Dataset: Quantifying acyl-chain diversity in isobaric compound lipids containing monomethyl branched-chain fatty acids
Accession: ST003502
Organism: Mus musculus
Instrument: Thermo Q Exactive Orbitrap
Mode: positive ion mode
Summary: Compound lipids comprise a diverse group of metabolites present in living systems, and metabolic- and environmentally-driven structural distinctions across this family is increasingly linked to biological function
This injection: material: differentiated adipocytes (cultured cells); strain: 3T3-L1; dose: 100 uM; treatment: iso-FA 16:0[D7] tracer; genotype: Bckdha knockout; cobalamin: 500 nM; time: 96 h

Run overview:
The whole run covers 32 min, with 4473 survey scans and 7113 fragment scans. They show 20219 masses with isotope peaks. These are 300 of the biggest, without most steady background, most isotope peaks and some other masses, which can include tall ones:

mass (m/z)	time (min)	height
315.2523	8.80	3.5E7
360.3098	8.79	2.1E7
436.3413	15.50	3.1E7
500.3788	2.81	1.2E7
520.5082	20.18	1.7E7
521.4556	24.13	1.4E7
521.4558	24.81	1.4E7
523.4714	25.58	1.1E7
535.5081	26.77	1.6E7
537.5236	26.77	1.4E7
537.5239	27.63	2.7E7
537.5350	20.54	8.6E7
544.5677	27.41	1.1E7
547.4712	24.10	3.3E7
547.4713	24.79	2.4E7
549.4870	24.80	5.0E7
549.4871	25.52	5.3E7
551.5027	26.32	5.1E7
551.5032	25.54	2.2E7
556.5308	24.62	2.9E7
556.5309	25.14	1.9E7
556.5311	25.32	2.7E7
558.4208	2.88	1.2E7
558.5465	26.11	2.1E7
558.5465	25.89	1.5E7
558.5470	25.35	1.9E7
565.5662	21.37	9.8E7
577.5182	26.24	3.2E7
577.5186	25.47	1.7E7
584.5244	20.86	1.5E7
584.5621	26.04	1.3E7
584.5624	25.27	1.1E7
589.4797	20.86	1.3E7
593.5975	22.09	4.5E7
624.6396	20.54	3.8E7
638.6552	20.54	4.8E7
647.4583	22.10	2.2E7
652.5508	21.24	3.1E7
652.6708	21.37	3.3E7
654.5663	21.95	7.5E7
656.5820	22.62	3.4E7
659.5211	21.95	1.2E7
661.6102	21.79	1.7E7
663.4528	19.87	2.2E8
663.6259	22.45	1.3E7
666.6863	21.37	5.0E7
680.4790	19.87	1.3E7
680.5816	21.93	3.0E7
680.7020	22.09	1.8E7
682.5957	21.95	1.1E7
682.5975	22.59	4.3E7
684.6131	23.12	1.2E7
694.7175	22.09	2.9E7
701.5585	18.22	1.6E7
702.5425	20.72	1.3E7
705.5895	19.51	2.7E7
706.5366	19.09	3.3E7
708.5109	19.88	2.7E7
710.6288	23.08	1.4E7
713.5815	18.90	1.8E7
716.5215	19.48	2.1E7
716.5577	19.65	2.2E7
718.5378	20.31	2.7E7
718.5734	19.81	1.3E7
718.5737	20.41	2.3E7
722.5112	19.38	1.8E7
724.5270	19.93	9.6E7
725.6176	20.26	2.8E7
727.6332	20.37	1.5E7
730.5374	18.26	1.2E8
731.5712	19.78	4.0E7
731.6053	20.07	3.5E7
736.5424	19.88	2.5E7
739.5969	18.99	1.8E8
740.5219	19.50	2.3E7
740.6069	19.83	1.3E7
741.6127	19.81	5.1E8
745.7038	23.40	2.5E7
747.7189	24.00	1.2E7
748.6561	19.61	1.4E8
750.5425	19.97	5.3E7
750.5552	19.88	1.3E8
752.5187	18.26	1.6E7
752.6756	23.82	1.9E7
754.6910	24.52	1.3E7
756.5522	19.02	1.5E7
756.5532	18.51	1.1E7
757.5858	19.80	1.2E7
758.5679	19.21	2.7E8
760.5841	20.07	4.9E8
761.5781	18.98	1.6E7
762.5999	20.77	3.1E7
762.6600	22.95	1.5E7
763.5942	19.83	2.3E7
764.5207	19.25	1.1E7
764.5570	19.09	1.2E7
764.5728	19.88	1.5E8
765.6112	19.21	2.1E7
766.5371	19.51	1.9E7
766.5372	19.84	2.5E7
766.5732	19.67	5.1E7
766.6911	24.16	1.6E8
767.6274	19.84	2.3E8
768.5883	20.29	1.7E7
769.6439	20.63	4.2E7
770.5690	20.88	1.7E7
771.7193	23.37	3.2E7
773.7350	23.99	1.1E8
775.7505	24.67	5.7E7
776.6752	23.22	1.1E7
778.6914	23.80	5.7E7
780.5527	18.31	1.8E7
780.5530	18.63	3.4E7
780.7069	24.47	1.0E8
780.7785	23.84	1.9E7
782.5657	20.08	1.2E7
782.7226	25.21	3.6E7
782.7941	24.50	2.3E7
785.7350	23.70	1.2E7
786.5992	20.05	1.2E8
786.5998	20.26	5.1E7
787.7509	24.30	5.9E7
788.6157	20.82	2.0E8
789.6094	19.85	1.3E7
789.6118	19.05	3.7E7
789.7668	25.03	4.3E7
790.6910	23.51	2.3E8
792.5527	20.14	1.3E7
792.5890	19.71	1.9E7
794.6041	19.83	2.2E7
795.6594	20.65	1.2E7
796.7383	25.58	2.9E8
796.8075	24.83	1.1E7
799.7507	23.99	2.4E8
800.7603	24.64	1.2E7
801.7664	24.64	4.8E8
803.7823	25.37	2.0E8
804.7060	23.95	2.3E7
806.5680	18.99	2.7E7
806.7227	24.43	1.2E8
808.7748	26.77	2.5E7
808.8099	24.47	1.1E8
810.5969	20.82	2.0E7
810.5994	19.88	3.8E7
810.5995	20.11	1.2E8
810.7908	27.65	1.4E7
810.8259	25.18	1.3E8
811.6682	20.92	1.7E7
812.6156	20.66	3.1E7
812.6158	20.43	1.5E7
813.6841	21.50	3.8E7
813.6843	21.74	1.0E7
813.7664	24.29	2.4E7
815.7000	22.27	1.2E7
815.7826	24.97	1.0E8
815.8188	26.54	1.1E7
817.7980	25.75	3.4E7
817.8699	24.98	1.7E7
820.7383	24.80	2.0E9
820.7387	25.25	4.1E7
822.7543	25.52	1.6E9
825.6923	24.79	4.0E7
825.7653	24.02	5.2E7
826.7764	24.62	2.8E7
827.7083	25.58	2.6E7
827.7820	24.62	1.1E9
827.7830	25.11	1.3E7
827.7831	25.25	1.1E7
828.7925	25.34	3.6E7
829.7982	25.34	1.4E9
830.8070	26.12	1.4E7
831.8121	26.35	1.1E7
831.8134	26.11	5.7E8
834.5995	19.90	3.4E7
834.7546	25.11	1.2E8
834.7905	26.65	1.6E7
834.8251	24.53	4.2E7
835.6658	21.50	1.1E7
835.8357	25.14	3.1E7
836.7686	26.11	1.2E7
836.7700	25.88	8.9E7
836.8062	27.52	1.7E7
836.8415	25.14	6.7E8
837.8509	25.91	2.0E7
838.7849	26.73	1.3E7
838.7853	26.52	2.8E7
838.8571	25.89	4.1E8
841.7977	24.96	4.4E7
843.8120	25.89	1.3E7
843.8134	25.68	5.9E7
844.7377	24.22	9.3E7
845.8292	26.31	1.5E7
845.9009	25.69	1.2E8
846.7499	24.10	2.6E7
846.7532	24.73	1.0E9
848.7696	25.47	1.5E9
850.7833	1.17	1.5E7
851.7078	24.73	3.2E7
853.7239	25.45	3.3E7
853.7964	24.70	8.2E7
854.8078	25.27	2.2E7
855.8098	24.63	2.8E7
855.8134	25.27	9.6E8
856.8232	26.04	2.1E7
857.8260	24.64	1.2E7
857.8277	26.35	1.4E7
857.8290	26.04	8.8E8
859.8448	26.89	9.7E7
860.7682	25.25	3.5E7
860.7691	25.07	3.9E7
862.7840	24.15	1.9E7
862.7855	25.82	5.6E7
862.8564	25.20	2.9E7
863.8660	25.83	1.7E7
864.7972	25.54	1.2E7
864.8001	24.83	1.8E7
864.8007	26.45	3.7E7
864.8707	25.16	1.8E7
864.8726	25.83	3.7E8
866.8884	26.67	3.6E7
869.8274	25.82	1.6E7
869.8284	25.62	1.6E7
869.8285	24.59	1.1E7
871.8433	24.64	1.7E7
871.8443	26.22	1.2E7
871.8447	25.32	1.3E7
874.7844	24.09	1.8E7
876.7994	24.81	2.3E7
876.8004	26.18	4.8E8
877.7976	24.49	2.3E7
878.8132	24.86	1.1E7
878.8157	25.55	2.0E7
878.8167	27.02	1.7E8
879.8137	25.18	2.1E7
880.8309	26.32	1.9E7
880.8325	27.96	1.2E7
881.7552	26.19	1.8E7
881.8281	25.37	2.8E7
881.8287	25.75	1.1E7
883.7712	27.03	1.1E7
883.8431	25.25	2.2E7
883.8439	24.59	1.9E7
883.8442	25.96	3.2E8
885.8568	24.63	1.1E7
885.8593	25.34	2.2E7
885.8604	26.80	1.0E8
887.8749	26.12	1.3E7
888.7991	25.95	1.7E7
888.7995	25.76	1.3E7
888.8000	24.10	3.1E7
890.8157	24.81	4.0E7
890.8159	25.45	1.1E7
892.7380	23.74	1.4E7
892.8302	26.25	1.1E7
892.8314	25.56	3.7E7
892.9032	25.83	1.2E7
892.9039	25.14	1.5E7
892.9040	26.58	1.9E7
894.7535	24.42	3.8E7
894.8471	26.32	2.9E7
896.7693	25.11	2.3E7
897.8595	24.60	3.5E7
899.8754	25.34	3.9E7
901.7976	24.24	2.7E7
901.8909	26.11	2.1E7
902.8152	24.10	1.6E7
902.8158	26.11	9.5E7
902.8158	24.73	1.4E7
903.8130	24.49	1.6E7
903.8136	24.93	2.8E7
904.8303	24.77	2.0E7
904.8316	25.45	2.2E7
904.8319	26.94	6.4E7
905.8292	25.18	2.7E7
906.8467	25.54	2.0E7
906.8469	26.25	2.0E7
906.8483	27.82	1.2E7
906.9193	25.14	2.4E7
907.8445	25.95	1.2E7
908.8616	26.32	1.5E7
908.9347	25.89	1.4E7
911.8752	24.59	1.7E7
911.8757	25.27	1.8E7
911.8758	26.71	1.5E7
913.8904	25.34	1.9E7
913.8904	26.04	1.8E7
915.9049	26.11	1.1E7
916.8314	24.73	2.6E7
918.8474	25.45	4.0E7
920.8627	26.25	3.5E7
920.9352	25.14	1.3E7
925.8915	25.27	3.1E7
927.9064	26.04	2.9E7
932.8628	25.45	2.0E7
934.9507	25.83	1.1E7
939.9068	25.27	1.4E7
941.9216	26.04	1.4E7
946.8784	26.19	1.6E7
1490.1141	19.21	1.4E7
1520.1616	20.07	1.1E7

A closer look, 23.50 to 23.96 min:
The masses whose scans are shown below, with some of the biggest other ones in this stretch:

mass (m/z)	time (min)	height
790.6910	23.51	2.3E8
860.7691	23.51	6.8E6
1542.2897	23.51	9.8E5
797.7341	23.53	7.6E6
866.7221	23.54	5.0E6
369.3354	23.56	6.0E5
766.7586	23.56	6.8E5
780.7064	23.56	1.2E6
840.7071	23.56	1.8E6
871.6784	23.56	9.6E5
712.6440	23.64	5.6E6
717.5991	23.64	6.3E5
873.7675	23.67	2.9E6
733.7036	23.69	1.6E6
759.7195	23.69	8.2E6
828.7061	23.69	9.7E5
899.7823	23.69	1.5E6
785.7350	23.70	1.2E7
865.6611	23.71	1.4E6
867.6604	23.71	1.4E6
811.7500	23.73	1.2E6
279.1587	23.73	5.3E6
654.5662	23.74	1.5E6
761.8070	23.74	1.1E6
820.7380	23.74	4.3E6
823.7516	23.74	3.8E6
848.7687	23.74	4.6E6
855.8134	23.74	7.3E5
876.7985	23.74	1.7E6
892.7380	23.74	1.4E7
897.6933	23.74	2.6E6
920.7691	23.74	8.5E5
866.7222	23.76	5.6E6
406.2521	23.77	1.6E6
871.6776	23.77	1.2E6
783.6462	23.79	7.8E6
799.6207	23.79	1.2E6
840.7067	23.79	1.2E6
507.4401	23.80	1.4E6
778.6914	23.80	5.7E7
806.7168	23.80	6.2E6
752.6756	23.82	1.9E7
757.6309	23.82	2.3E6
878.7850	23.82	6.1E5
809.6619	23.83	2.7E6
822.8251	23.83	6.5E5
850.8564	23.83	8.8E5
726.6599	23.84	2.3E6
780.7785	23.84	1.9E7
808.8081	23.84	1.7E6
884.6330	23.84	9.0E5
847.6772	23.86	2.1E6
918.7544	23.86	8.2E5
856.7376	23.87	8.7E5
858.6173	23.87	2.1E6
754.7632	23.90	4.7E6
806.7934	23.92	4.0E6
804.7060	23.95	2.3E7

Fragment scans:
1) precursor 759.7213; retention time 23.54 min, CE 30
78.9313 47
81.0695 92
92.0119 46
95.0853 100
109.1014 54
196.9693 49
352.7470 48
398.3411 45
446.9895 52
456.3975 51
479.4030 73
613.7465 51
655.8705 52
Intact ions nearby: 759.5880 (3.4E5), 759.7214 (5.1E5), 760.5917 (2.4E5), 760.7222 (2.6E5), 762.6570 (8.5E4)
Best ion formula, uncertain: C50H95O4+.

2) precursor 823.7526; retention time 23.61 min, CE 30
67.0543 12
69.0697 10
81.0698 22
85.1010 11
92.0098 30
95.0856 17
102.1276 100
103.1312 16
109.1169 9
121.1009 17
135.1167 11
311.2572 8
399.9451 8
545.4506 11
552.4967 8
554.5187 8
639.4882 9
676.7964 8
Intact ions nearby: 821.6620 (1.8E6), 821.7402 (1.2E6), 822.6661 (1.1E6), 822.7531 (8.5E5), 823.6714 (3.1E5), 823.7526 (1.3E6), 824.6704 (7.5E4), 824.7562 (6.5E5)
Small ions: 135.1167 C10H15+, 121.1009 C9H13+, 102.1276 C6H16N+, 95.0856 C7H11+, 85.1010 C6H13+, 81.0698 C6H9+, 69.0697 C5H9+, 67.0543 C5H7+.

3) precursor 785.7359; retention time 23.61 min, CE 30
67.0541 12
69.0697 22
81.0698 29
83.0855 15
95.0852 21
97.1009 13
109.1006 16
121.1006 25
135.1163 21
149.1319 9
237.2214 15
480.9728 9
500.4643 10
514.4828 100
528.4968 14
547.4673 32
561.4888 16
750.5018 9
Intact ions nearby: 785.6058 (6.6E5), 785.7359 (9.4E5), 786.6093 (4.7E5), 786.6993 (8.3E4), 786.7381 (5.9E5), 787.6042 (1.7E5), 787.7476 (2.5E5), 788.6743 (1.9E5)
Small ions: 149.1319 C11H17+, 135.1163 C10H15+, 121.1006 C9H13+, 109.1006 C8H13+, 97.1009 C7H13+, 95.0852 C7H11+, 83.0855 C6H11+, 81.0698 C6H9+, 69.0697 C5H9+, 67.0541 C5H7+.

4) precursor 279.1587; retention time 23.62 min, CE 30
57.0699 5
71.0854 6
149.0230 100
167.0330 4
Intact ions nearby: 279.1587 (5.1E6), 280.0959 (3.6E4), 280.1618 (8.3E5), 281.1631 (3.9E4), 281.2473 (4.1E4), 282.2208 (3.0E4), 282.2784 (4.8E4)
[M+H]+ of C16H22O4; best candidate, uncertain: MEHP, CCCCC(CC)COC(=O)c1ccccc1C(=O)O. (p = 0.66). Likely class: Benzene and substituted derivatives.
Peak assignments: 57.0699 C4H9+ | 71.0854 C5H11+ | 149.0230 C8H5O3+
Candidates for C16H22O4 [M+H]+, with the chance of each: MEHP, CCCCC(CC)COC(=O)c1ccccc1C(=O)O 0.66 | Octyl hydrogen phthalate, CCCCCCCCOC(=O)c1ccccc1C(=O)O 0.04 | not listed 0.30

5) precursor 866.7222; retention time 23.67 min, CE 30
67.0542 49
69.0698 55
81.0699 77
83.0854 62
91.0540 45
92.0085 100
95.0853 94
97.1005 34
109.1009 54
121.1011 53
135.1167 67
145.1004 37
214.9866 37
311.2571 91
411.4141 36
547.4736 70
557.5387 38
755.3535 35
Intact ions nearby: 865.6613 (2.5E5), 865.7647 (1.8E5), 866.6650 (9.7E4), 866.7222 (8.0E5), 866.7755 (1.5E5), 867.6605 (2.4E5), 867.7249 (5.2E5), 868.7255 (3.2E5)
Best ion formula, uncertain: C55H96NO6+. (p = 0.82). Likely class: Glycerolipids.
Peak assignments: 67.0542 C5H7+ | 69.0698 C5H9+ | 81.0699 C6H9+ | 83.0854 C6H11+ | 91.0540 C7H7+ | 95.0853 C7H11+ | 97.1005 C7H13+ | 109.1009 C8H13+ | 121.1011 C9H13+ | 135.1167 C10H15+ | 145.1004 C11H13+ | 311.2571 C19H35O3+ | 547.4736 C38H61NO+•

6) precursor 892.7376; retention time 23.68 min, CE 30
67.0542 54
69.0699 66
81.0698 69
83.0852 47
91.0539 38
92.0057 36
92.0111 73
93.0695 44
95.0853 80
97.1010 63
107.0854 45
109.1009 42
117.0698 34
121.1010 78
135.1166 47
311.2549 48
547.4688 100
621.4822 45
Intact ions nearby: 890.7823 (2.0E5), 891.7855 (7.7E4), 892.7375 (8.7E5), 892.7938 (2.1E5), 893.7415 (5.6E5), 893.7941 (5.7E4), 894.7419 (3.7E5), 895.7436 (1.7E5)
Composition C57H98NO6+; not identified further. (p = 0.99). Likely class: Glycerolipids.
Peak assignments: 67.0542 C5H7+ | 69.0699 C5H9+ | 81.0698 C6H9+ | 83.0852 C6H11+ | 91.0539 C7H7+ | 93.0695 C7H9+ | 95.0853 C7H11+ | 97.1010 C7H13+ | 107.0854 C8H11+ | 109.1009 C8H13+ | 117.0698 C9H9+ | 121.1010 C9H13+ | 135.1166 C10H15+ | 547.4688 C35H63O4+

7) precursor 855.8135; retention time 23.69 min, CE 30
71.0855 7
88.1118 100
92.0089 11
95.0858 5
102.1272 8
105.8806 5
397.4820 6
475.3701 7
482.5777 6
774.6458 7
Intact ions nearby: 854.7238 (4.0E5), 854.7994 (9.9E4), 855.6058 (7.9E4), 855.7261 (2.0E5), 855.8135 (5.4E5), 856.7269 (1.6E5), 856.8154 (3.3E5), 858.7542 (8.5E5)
Small ions: 102.1272 C6H16N+, 95.0858 C7H11+, 88.1118 C5H14N+, 71.0855 C5H11+.

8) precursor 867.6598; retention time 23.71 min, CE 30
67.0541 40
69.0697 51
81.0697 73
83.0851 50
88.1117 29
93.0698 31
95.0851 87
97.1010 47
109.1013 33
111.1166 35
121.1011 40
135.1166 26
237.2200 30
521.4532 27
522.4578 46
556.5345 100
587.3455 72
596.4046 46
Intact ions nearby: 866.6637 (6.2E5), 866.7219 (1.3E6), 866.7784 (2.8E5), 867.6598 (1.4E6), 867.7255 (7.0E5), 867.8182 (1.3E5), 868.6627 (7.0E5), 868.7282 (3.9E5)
Small ions: 135.1166 C10H15+, 121.1011 C9H13+, 111.1166 C8H15+, 109.1013 C8H13+, 97.1010 C7H13+, 95.0851 C7H11+, 93.0698 C7H9+, 88.1117 C5H14N+, 83.0851 C6H11+, 81.0697 C6H9+, 69.0697 C5H9+, 67.0541 C5H7+.

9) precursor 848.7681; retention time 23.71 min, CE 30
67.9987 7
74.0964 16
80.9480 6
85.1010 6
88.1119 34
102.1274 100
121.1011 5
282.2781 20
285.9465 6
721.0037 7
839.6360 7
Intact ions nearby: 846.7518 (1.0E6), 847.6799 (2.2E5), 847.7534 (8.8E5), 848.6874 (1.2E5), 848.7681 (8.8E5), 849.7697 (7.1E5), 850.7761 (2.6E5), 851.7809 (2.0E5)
Composition C53H102NO6+; not identified further. (p = 0.96). Likely class: Glycerolipids.
Peak assignments: 85.1010 C6H13+ | 121.1011 C9H13+ | 282.2781 C18H36NO+

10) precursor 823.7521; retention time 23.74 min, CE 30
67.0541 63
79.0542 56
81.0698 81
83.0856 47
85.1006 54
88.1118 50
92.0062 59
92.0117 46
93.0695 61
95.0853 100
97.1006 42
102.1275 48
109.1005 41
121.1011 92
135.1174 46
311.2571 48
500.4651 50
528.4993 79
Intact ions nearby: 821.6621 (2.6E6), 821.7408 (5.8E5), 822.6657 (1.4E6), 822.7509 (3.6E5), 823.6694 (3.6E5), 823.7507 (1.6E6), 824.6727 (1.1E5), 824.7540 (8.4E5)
Small ions: 121.1011 C9H13+, 109.1005 C8H13+, 102.1275 C6H16N+, 97.1006 C7H13+, 95.0853 C7H11+, 93.0695 C7H9+, 88.1118 C5H14N+, 85.1006 C6H13+, 83.0856 C6H11+, 81.0698 C6H9+, 79.0542 C6H7+, 67.0541 C5H7+.

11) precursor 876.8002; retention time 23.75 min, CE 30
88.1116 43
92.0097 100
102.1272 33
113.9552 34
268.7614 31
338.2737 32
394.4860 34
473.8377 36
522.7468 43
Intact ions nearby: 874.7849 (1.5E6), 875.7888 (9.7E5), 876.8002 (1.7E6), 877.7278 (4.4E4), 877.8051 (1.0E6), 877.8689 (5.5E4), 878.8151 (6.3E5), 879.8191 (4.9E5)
Best ion formula, uncertain: C55H106NO6+.

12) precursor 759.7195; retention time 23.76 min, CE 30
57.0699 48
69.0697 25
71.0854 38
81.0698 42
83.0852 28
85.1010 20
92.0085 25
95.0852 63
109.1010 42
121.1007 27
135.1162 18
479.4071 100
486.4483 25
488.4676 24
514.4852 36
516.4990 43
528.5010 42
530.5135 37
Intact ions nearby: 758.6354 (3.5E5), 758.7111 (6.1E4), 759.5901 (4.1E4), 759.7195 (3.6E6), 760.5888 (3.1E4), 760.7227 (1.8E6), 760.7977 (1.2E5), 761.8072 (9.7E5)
Small ions: 135.1162 C10H15+, 121.1007 C9H13+, 109.1010 C8H13+, 95.0852 C7H11+, 85.1010 C6H13+, 83.0852 C6H11+, 81.0698 C6H9+, 71.0854 C5H11+, 69.0697 C5H9+, 57.0699 C4H9+.

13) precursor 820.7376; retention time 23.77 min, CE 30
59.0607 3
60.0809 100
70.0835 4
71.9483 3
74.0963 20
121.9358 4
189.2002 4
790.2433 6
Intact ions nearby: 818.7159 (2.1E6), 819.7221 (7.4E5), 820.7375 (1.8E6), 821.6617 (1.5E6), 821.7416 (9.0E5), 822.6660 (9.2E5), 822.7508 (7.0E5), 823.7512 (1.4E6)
Best ion formula, uncertain: C51H98NO6+. (p = 0.66)

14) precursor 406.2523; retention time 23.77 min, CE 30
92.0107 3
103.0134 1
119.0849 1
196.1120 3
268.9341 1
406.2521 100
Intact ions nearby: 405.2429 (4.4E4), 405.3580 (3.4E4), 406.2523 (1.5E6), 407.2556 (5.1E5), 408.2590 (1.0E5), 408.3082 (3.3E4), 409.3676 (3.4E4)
Best ion formula, uncertain: C30H32N+.

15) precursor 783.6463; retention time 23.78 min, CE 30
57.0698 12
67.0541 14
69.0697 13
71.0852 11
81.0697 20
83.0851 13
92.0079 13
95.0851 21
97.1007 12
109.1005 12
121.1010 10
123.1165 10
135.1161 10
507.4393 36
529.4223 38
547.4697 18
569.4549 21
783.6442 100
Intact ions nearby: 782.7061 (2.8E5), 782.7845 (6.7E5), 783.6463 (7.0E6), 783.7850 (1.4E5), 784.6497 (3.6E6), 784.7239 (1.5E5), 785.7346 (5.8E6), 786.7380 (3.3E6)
Ion C48H88NaO6+, likely [M+Na]+ of C48H88O6; structure open. (p = 0.95). Likely class: Glycerolipids.
Peak assignments: 57.0698 C4H9+ | 67.0541 C5H7+ | 69.0697 C5H9+ | 71.0852 C5H11+ | 81.0697 C6H9+ | 83.0851 C6H11+ | 95.0851 C7H11+ | 97.1007 C7H13+ | 109.1005 C8H13+ | 121.1010 C9H13+ | 123.1165 C9H15+ | 135.1161 C10H15+ | 507.4393 C32H59O4+ | 783.6442 C48H88NaO6+ precursor

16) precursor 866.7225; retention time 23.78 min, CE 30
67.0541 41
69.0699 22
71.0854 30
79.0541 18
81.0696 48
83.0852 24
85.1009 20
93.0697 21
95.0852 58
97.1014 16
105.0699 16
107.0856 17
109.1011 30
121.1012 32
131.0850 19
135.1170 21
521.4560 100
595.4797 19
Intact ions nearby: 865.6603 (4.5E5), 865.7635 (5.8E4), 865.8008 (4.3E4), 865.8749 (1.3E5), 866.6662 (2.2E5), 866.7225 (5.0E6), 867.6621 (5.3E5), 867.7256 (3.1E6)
Composition C55H96NO6+; not identified further. (p = 1.00). Likely class: Glycerolipids.
Peak assignments: 67.0541 C5H7+ | 69.0699 C5H9+ | 71.0854 C5H11+ | 79.0541 C6H7+ | 81.0696 C6H9+ | 83.0852 C6H11+ | 85.1009 C6H13+ | 93.0697 C7H9+ | 95.0852 C7H11+ | 97.1014 C7H13+ | 105.0699 C8H9+ | 107.0856 C8H11+ | 109.1011 C8H13+ | 121.1012 C9H13+ | 131.0850 C10H11+ | 135.1170 C10H15+ | 521.4560 C33H61O4+ | 595.4797 C35H65NO6+•

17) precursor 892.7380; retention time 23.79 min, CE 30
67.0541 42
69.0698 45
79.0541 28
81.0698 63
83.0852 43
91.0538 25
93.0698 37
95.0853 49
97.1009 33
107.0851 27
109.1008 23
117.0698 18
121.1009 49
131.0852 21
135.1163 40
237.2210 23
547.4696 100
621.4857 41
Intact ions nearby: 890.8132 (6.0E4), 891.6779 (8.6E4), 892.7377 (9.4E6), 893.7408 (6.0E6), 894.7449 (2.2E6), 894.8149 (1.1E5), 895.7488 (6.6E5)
Level 3: TG 54:8 | C57H94O6 | [M+NH4]+.
Peak assignments: 67.0541 C5H7+ | 69.0698 C5H9+ | 79.0541 C6H7+ | 81.0698 C6H9+ | 83.0852 C6H11+ | 91.0538 C7H7+ | 93.0698 C7H9+ | 95.0853 C7H11+ | 97.1009 C7H13+ | 107.0851 C8H11+ | 109.1008 C8H13+ | 117.0698 C9H9+ | 121.1009 C9H13+ | 131.0852 C10H11+ | 135.1163 C10H15+ | 237.2210 C16H29O+ | 547.4696 C35H63O4+ | 621.4857 C41H65O4+

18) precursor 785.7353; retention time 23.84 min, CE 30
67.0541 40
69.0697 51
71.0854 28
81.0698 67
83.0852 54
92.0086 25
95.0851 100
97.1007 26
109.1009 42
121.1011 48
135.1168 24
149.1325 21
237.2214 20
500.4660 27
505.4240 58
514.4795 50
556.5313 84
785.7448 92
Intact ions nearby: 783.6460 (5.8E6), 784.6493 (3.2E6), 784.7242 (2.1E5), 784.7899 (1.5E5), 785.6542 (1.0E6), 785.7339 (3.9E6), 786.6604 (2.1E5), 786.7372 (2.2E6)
Small ions: 149.1325 C11H17+, 135.1168 C10H15+, 121.1011 C9H13+, 109.1009 C8H13+, 97.1007 C7H13+, 95.0851 C7H11+, 83.0852 C6H11+, 81.0698 C6H9+, 71.0854 C5H11+, 69.0697 C5H9+, 67.0541 C5H7+.

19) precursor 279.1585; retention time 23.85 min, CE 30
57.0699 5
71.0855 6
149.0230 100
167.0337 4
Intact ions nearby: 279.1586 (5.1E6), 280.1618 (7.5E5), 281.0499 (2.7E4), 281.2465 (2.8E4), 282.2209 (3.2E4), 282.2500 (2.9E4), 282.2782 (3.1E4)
[M+H]+ of C16H22O4; best candidate, uncertain: MEHP, CCCCC(CC)COC(=O)c1ccccc1C(=O)O. (p = 0.66). Likely class: Benzene and substituted derivatives.
Peak assignments: 57.0699 C4H9+ | 71.0855 C5H11+ | 149.0230 C8H5O3+
Candidates for C16H22O4 [M+H]+, with the chance of each: MEHP, CCCCC(CC)COC(=O)c1ccccc1C(=O)O 0.66 | Octyl hydrogen phthalate, CCCCCCCCOC(=O)c1ccccc1C(=O)O 0.04 | not listed 0.30

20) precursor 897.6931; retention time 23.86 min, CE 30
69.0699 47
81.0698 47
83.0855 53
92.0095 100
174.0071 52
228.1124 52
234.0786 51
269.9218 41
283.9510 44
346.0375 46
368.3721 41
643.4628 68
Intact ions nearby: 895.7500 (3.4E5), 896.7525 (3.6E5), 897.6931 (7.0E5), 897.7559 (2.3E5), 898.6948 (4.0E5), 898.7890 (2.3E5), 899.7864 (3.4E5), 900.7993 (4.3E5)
Comes out with scan 17, and the two masses fit one molecule, C57H94O6, as [M+NH4]+ there and [M+Na]+ here. The ion is then C57H94NaO6+.
Peak assignments: 69.0699 C5H9+ | 81.0698 C6H9+ | 83.0855 C6H11+ | 228.1124 C13H17NaO2+•

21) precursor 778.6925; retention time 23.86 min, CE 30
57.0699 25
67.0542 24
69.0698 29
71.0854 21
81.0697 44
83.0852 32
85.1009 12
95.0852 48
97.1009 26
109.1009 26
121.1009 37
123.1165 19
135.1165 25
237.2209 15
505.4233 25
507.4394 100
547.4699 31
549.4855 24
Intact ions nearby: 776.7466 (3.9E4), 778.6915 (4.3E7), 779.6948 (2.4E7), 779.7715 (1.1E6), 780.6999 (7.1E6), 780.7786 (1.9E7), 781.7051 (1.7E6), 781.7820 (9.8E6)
Appears at about the same time as scan 15, and together they fit one molecule, C48H88O6, as [M+Na]+ there and [M+NH4]+ here. Lipid: TG 45:2 (C48H88O6, [M+NH4]+).
Peak assignments: 57.0699 C4H9+ | 67.0542 C5H7+ | 69.0698 C5H9+ | 71.0854 C5H11+ | 81.0697 C6H9+ | 83.0852 C6H11+ | 85.1009 C6H13+ | 95.0852 C7H11+ | 97.1009 C7H13+ | 109.1009 C8H13+ | 121.1009 C9H13+ | 123.1165 C9H15+ | 135.1165 C10H15+ | 237.2209 C16H29O+ | 505.4233 C32H57O4+ | 507.4394 C32H59O4+ | 547.4699 C35H63O4+ | 549.4855 C35H65O4+

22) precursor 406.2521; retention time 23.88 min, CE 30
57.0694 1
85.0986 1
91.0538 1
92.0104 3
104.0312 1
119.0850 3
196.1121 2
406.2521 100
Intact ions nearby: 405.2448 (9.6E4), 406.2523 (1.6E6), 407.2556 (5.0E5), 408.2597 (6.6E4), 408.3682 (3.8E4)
Likely diAMS, CC(C)(c1ccccc1)c1ccc(Nc2ccc(C(C)(C)c3ccccc3)cc2)cc1 or a close isomer (C30H31N, [M+H]+). (p = 0.84). Likely class: Benzene and substituted derivatives.
Peak assignments: 57.0694 C4H9+ | 91.0538 C7H7+ | 119.0850 C9H11+ | 196.1121 C14H14N+ | 406.2521 C30H32N+ precursor
Candidates for C30H31N [M+H]+, with the chance of each: diAMS, CC(C)(c1ccccc1)c1ccc(Nc2ccc(C(C)(C)c3ccccc3)cc2)cc1 0.48 | not listed 0.52

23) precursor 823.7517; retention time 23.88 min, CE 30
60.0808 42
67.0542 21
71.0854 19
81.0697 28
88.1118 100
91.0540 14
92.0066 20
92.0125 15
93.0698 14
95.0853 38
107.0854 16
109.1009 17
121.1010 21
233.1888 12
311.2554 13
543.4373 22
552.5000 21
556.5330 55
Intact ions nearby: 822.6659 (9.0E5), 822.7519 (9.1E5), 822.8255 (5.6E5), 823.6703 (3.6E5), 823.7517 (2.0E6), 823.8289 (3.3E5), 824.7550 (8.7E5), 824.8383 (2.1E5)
Small ions: 121.1010 C9H13+, 109.1009 C8H13+, 107.0854 C8H11+, 95.0853 C7H11+, 93.0698 C7H9+, 91.0540 C7H7+, 88.1118 C5H14N+, 81.0697 C6H9+, 71.0854 C5H11+, 67.0542 C5H7+, 60.0808 C3H10N+.

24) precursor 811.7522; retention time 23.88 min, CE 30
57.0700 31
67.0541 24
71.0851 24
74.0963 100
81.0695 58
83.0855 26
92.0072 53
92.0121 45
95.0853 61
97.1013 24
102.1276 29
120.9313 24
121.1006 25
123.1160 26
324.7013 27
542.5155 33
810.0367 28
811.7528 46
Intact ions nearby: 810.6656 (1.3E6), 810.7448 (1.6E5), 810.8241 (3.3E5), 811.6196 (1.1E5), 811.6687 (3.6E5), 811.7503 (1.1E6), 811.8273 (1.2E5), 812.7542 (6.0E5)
Best ion formula, uncertain: C49H99N2O6+. Another ion of the same compound would help confirm this. (p = 0.50).
Peak assignments: 57.0700 C4H9+ | 67.0541 C5H7+ | 71.0851 C5H11+ | 74.0963 C4H12N+ | 81.0695 C6H9+ | 83.0855 C6H11+ | 95.0853 C7H11+ | 97.1013 C7H13+ | 102.1276 C6H16N+ | 121.1006 C9H13+ | 123.1160 C9H15+ | 811.7528 C49H99N2O6+ precursor

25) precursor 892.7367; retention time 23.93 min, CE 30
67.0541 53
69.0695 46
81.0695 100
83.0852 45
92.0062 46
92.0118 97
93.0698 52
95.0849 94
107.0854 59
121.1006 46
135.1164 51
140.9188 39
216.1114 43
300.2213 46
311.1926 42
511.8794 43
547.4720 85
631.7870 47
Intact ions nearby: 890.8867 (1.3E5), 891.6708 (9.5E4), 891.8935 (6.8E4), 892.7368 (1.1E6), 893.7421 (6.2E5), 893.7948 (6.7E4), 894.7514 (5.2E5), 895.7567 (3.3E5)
Composition C57H98NO6+; not identified further. (p = 1.00). Likely class: Glycerolipids.
Peak assignments: 67.0541 C5H7+ | 69.0695 C5H9+ | 81.0695 C6H9+ | 83.0852 C6H11+ | 93.0698 C7H9+ | 95.0849 C7H11+ | 107.0854 C8H11+ | 121.1006 C9H13+ | 135.1164 C10H15+ | 547.4720 C35H63O4+

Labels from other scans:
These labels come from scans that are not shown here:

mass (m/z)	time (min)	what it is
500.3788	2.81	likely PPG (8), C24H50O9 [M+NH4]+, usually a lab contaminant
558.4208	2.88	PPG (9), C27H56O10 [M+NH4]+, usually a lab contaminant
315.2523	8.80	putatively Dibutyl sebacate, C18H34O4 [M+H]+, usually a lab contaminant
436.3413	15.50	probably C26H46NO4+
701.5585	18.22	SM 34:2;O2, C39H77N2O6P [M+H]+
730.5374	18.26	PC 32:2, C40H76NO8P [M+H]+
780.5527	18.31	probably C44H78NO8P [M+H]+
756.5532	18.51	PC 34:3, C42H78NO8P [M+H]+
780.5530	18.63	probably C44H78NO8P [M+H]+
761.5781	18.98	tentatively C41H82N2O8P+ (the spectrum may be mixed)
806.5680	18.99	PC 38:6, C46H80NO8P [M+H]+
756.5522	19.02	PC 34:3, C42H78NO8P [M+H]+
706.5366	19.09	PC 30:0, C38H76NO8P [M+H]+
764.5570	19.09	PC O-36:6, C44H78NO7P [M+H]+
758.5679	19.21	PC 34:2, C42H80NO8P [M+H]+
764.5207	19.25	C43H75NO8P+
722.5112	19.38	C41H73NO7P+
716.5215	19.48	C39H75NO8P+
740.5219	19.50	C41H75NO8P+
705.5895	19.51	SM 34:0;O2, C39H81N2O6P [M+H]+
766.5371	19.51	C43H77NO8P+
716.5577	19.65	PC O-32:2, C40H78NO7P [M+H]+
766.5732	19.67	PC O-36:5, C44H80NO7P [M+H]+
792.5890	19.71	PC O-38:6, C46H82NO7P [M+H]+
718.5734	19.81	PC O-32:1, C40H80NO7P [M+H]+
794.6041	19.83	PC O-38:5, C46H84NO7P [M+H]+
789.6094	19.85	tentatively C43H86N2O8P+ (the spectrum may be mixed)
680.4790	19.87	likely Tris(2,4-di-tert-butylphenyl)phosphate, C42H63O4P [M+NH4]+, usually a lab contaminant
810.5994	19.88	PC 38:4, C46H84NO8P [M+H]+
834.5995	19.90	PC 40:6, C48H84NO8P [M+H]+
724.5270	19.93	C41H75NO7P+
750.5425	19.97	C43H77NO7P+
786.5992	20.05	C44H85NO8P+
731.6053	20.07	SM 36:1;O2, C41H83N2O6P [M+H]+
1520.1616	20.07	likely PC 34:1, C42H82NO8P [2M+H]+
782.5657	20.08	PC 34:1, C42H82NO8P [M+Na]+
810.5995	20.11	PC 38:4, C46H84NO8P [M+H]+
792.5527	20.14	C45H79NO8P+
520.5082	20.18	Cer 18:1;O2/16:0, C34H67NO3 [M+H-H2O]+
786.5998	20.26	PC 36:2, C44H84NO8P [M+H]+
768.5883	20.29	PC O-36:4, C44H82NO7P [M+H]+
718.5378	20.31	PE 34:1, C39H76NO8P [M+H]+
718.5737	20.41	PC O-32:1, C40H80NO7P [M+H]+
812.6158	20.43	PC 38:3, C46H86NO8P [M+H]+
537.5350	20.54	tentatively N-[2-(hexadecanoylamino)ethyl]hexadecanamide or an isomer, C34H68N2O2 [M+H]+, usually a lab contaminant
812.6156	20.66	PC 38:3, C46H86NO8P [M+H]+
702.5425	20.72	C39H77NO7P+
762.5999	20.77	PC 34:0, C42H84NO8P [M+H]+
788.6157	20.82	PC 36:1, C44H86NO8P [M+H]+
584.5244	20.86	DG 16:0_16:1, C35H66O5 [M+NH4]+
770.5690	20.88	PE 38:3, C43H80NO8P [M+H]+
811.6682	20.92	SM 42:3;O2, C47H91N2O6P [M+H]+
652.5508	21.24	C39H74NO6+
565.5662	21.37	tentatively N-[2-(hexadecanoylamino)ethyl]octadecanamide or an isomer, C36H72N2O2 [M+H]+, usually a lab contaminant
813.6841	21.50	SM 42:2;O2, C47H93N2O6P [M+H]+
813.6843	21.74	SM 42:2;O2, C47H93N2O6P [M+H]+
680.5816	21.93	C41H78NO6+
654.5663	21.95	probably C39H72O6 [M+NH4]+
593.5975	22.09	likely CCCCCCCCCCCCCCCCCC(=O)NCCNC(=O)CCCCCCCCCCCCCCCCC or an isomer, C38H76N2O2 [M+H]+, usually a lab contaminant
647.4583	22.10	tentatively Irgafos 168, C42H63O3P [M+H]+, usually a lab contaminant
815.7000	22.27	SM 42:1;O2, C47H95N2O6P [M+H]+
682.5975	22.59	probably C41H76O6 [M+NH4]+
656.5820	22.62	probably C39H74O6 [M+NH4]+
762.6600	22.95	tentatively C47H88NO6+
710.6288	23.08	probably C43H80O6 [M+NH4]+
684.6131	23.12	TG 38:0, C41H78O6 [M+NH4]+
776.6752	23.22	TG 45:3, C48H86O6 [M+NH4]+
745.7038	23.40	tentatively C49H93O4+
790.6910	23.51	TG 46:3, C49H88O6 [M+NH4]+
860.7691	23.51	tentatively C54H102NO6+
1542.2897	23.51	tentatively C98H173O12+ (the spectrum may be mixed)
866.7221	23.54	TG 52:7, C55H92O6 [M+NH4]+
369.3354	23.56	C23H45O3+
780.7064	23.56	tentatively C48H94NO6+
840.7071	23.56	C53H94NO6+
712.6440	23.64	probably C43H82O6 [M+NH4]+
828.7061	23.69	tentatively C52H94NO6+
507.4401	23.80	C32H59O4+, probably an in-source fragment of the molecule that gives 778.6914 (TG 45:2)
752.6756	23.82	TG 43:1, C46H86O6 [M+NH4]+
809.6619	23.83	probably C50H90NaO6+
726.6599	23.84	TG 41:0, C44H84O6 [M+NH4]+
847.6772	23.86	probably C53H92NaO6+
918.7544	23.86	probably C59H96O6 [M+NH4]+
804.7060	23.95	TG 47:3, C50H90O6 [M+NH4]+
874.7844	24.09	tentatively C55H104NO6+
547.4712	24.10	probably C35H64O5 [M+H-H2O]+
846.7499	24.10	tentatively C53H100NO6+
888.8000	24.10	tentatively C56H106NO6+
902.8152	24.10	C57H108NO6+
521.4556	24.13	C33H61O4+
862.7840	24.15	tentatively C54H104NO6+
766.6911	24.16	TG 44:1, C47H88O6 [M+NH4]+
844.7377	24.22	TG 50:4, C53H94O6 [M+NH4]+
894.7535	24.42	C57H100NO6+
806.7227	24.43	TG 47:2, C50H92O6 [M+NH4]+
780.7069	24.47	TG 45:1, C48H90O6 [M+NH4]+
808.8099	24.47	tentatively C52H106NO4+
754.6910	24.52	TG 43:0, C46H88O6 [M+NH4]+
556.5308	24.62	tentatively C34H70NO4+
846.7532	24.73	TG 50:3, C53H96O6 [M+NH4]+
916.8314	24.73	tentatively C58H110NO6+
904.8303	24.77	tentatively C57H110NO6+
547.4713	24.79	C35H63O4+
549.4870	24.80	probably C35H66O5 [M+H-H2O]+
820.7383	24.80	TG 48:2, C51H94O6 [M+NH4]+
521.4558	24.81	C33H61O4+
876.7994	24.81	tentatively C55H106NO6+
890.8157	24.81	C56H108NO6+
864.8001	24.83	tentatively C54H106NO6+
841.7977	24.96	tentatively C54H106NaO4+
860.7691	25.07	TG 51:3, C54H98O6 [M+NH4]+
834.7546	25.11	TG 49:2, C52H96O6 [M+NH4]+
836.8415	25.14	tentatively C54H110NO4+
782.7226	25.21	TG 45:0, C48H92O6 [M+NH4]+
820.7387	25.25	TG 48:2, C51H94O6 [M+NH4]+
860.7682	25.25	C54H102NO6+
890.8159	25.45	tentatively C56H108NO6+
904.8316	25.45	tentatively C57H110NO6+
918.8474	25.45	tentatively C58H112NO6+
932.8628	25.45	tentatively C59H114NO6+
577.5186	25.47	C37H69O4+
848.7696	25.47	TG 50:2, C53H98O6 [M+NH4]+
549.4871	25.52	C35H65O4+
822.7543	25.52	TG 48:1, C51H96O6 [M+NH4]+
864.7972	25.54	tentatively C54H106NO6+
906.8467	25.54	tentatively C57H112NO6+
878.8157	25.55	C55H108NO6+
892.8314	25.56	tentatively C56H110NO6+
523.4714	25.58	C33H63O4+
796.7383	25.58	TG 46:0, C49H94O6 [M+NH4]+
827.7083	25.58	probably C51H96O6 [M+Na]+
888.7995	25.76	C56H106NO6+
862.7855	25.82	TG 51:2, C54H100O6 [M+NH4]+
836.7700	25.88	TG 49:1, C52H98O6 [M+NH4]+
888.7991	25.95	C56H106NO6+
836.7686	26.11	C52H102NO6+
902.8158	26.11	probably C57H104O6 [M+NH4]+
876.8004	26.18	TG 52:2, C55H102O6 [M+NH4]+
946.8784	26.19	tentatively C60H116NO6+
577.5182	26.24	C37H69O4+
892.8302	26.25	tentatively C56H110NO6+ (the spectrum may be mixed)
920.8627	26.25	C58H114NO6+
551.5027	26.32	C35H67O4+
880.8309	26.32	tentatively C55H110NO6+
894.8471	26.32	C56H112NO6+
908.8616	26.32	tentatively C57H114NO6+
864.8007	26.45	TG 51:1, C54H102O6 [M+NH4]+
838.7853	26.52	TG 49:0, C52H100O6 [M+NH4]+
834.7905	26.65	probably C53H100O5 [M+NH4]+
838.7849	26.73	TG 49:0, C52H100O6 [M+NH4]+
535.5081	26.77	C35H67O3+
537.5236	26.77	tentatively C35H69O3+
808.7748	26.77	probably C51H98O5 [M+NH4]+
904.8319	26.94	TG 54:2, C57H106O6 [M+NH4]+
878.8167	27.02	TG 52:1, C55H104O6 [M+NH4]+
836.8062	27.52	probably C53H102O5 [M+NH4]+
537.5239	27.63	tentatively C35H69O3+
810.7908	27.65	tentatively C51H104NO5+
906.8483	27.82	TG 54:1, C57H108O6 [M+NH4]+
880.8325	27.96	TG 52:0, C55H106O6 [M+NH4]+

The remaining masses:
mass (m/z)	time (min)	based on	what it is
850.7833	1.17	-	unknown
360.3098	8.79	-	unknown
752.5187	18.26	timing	probably [M+Na]+ of the molecule that gives 730.5374 (PC 32:2)
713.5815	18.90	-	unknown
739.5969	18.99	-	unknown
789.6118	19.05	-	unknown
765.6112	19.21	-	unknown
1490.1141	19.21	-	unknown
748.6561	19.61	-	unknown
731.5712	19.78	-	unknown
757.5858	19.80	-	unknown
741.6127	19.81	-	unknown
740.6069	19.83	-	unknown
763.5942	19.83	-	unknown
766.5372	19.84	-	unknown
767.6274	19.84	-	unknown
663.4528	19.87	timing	probably [M+H]+ of the molecule that gives 680.4790 (likely Tris(2,4-di-tert-butylphenyl)phosphate), usually a lab contaminant
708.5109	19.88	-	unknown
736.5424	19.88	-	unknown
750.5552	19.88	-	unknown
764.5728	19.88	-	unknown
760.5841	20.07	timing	probably [M+H]+ of the molecule that gives 782.5657 (PC 34:1)
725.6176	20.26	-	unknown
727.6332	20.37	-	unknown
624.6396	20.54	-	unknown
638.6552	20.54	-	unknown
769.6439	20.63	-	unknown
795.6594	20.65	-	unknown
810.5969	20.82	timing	probably [M+Na]+ of the molecule that gives 788.6157 (PC 36:1)
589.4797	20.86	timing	probably [M+Na]+ of the molecule that gives 584.5244 (DG 16:0_16:1)
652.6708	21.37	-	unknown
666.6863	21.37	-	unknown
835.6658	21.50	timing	probably [M+Na]+ of the molecule that gives 813.6841 (SM 42:2;O2)
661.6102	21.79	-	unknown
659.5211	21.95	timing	probably [M+Na]+ of the molecule that gives 654.5663 (C39H72O6)
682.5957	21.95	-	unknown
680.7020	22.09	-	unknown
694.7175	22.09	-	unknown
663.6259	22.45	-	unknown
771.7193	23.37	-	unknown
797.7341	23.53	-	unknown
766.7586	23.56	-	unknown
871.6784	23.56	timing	probably [M+Na]+ of the molecule that gives 866.7221 (TG 52:7)
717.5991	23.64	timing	probably [M+Na]+ of the molecule that gives 712.6440 (C43H82O6)
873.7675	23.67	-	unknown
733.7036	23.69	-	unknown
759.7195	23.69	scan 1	tentatively C50H95O4+
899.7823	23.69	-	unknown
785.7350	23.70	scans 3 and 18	unknown
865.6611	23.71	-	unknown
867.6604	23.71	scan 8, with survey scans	probably an isotope peak of 865.6611
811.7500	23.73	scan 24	tentatively C49H99N2O6+
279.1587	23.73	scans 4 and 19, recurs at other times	tentatively MEHP, C16H22O4 [M+H]+, usually a lab contaminant (perhaps background, or a peak's tail)
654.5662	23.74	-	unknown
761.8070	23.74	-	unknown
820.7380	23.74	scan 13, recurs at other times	tentatively C51H98NO6+ (perhaps background, or a peak's tail)
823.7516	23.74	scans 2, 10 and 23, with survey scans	probably an isotope peak of 822.7521
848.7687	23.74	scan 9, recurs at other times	C53H102NO6+ (perhaps background, or a peak's tail)
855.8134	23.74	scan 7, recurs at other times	unknown (perhaps background, or a peak's tail)
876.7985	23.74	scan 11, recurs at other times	tentatively C55H106NO6+ (perhaps background, or a peak's tail)
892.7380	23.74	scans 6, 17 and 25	TG 54:8, C57H94O6 [M+NH4]+
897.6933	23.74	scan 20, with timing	probably [M+Na]+ of the molecule that gives 892.7380 (TG 54:8)
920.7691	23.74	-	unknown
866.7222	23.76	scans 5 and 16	tentatively C55H96NO6+
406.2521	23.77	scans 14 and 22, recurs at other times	likely diAMS or an isomer, C30H31N [M+H]+, usually a lab contaminant (perhaps background, or a peak's tail)
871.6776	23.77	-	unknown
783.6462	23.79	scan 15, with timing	probably [M+Na]+ of the molecule that gives 778.6914 (TG 45:2)
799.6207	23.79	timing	probably [M+K]+ of the molecule that gives 778.6914 (TG 45:2)
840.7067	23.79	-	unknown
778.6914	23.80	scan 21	TG 45:2, C48H88O6 [M+NH4]+
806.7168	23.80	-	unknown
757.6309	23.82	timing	probably [M+Na]+ of the molecule that gives 752.6756 (TG 43:1)
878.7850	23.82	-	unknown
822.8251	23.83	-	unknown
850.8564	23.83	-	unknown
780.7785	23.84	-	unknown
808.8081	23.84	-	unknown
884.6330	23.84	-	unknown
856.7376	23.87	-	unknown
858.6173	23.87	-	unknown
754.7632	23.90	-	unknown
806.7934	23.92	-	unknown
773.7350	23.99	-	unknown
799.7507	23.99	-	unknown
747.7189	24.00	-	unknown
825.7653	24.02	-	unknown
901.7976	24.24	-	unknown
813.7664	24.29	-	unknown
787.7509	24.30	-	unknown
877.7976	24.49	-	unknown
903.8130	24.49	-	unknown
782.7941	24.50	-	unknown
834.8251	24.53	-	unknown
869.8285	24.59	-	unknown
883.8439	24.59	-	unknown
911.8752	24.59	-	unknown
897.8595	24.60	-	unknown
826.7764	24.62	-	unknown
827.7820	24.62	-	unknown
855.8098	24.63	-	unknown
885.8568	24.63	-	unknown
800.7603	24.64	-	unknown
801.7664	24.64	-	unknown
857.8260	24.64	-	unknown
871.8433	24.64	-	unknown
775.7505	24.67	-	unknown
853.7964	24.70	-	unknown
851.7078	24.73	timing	probably [M+Na]+ of the molecule that gives 846.7532 (TG 50:3)
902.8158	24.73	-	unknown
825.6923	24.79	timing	probably [M+Na]+ of the molecule that gives 820.7383 (TG 48:2)
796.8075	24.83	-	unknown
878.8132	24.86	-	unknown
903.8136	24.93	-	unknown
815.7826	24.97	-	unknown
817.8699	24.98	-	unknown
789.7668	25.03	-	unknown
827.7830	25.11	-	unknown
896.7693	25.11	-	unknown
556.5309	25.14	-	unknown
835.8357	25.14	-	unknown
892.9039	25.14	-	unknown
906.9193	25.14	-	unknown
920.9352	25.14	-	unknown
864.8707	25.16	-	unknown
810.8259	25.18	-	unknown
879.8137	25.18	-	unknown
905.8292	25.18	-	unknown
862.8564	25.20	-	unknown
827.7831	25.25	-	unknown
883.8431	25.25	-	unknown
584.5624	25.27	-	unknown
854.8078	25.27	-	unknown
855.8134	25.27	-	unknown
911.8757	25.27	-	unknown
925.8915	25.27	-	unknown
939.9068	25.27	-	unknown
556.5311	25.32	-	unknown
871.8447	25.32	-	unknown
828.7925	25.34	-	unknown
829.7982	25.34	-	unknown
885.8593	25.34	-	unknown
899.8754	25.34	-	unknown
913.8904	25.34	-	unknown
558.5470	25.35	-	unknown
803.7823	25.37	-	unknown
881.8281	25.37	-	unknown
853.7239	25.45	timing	probably [M+Na]+ of the molecule that gives 848.7696 (TG 50:2)
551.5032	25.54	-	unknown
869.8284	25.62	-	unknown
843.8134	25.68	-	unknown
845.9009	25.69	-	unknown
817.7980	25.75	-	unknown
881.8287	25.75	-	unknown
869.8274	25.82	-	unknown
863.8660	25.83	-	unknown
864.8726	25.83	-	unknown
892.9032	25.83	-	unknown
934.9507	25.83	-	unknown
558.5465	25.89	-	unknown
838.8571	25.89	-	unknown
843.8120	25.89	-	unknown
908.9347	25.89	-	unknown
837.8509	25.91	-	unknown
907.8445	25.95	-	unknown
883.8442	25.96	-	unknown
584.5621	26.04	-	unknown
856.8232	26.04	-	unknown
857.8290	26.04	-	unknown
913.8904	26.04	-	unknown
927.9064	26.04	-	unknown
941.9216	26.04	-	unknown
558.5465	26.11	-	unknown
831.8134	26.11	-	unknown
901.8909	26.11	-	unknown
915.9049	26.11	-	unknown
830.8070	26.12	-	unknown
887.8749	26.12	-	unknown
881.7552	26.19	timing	probably [M+Na]+ of the molecule that gives 876.8004 (TG 52:2)
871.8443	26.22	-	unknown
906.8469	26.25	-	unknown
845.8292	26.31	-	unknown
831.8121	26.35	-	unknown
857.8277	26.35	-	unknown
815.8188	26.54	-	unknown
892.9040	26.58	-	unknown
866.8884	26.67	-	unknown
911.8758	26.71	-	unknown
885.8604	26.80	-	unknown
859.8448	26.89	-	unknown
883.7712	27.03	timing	probably [M+Na]+ of the molecule that gives 878.8167 (TG 52:1)
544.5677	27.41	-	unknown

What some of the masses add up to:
- At 18.26 min, 2 masses probably come from one molecule, PC 32:2 (C40H76NO8P): 730.5374 [M+H]+ and 752.5187 [M+Na]+.
- At 19.87 min, 2 masses probably come from one molecule, likely Tris(2,4-di-tert-butylphenyl)phosphate (C42H63O4P), usually a lab contaminant: 680.4790 [M+NH4]+ and 663.4528 [M+H]+.
- At 20.08 min, 2 masses probably come from one molecule, PC 34:1 (C42H82NO8P): 782.5657 [M+Na]+ and 760.5841 [M+H]+.
- At 20.82 min, 2 masses probably come from one molecule, PC 36:1 (C44H86NO8P): 788.6157 [M+H]+ and 810.5969 [M+Na]+.
- At 20.86 min, 2 masses probably come from one molecule, DG 16:0_16:1 (C35H66O5): 584.5244 [M+NH4]+ and 589.4797 [M+Na]+.
- At 21.50 min, 2 masses probably come from one molecule, SM 42:2;O2 (C47H93N2O6P): 813.6841 [M+H]+ and 835.6658 [M+Na]+.
- At 21.95 min, 2 masses probably come from one molecule, C39H72O6: 654.5663 [M+NH4]+ and 659.5211 [M+Na]+.
- At 23.54 min, 2 masses probably come from one molecule, TG 52:7 (C55H92O6): 866.7221 [M+NH4]+ and 871.6784 [M+Na]+.
- At 23.64 min, 2 masses probably come from one molecule, C43H82O6: 712.6440 [M+NH4]+ and 717.5991 [M+Na]+.
- At 23.74 min, 2 masses probably come from one molecule, TG 54:8 (C57H94O6): 892.7380 [M+NH4]+ and 897.6933 [M+Na]+.
- At 23.80 min, 4 masses probably come from one molecule, TG 45:2 (C48H88O6): 778.6914 [M+NH4]+, 783.6462 [M+Na]+, 799.6207 [M+K]+ and 507.4401 fragment.
- At 23.82 min, 2 masses probably come from one molecule, TG 43:1 (C46H86O6): 752.6756 [M+NH4]+ and 757.6309 [M+Na]+.
- At 24.73 min, 2 masses probably come from one molecule, TG 50:3 (C53H96O6): 846.7532 [M+NH4]+ and 851.7078 [M+Na]+.
- At 24.80 min, 2 masses probably come from one molecule, TG 48:2 (C51H94O6): 820.7383 [M+NH4]+ and 825.6923 [M+Na]+.
- At 25.47 min, 2 masses probably come from one molecule, TG 50:2 (C53H98O6): 848.7696 [M+NH4]+ and 853.7239 [M+Na]+.
- At 26.18 min, 2 masses probably come from one molecule, TG 52:2 (C55H102O6): 876.8004 [M+NH4]+ and 881.7552 [M+Na]+.
- At 27.02 min, 2 masses probably come from one molecule, TG 52:1 (C55H104O6): 878.8167 [M+NH4]+ and 883.7712 [M+Na]+.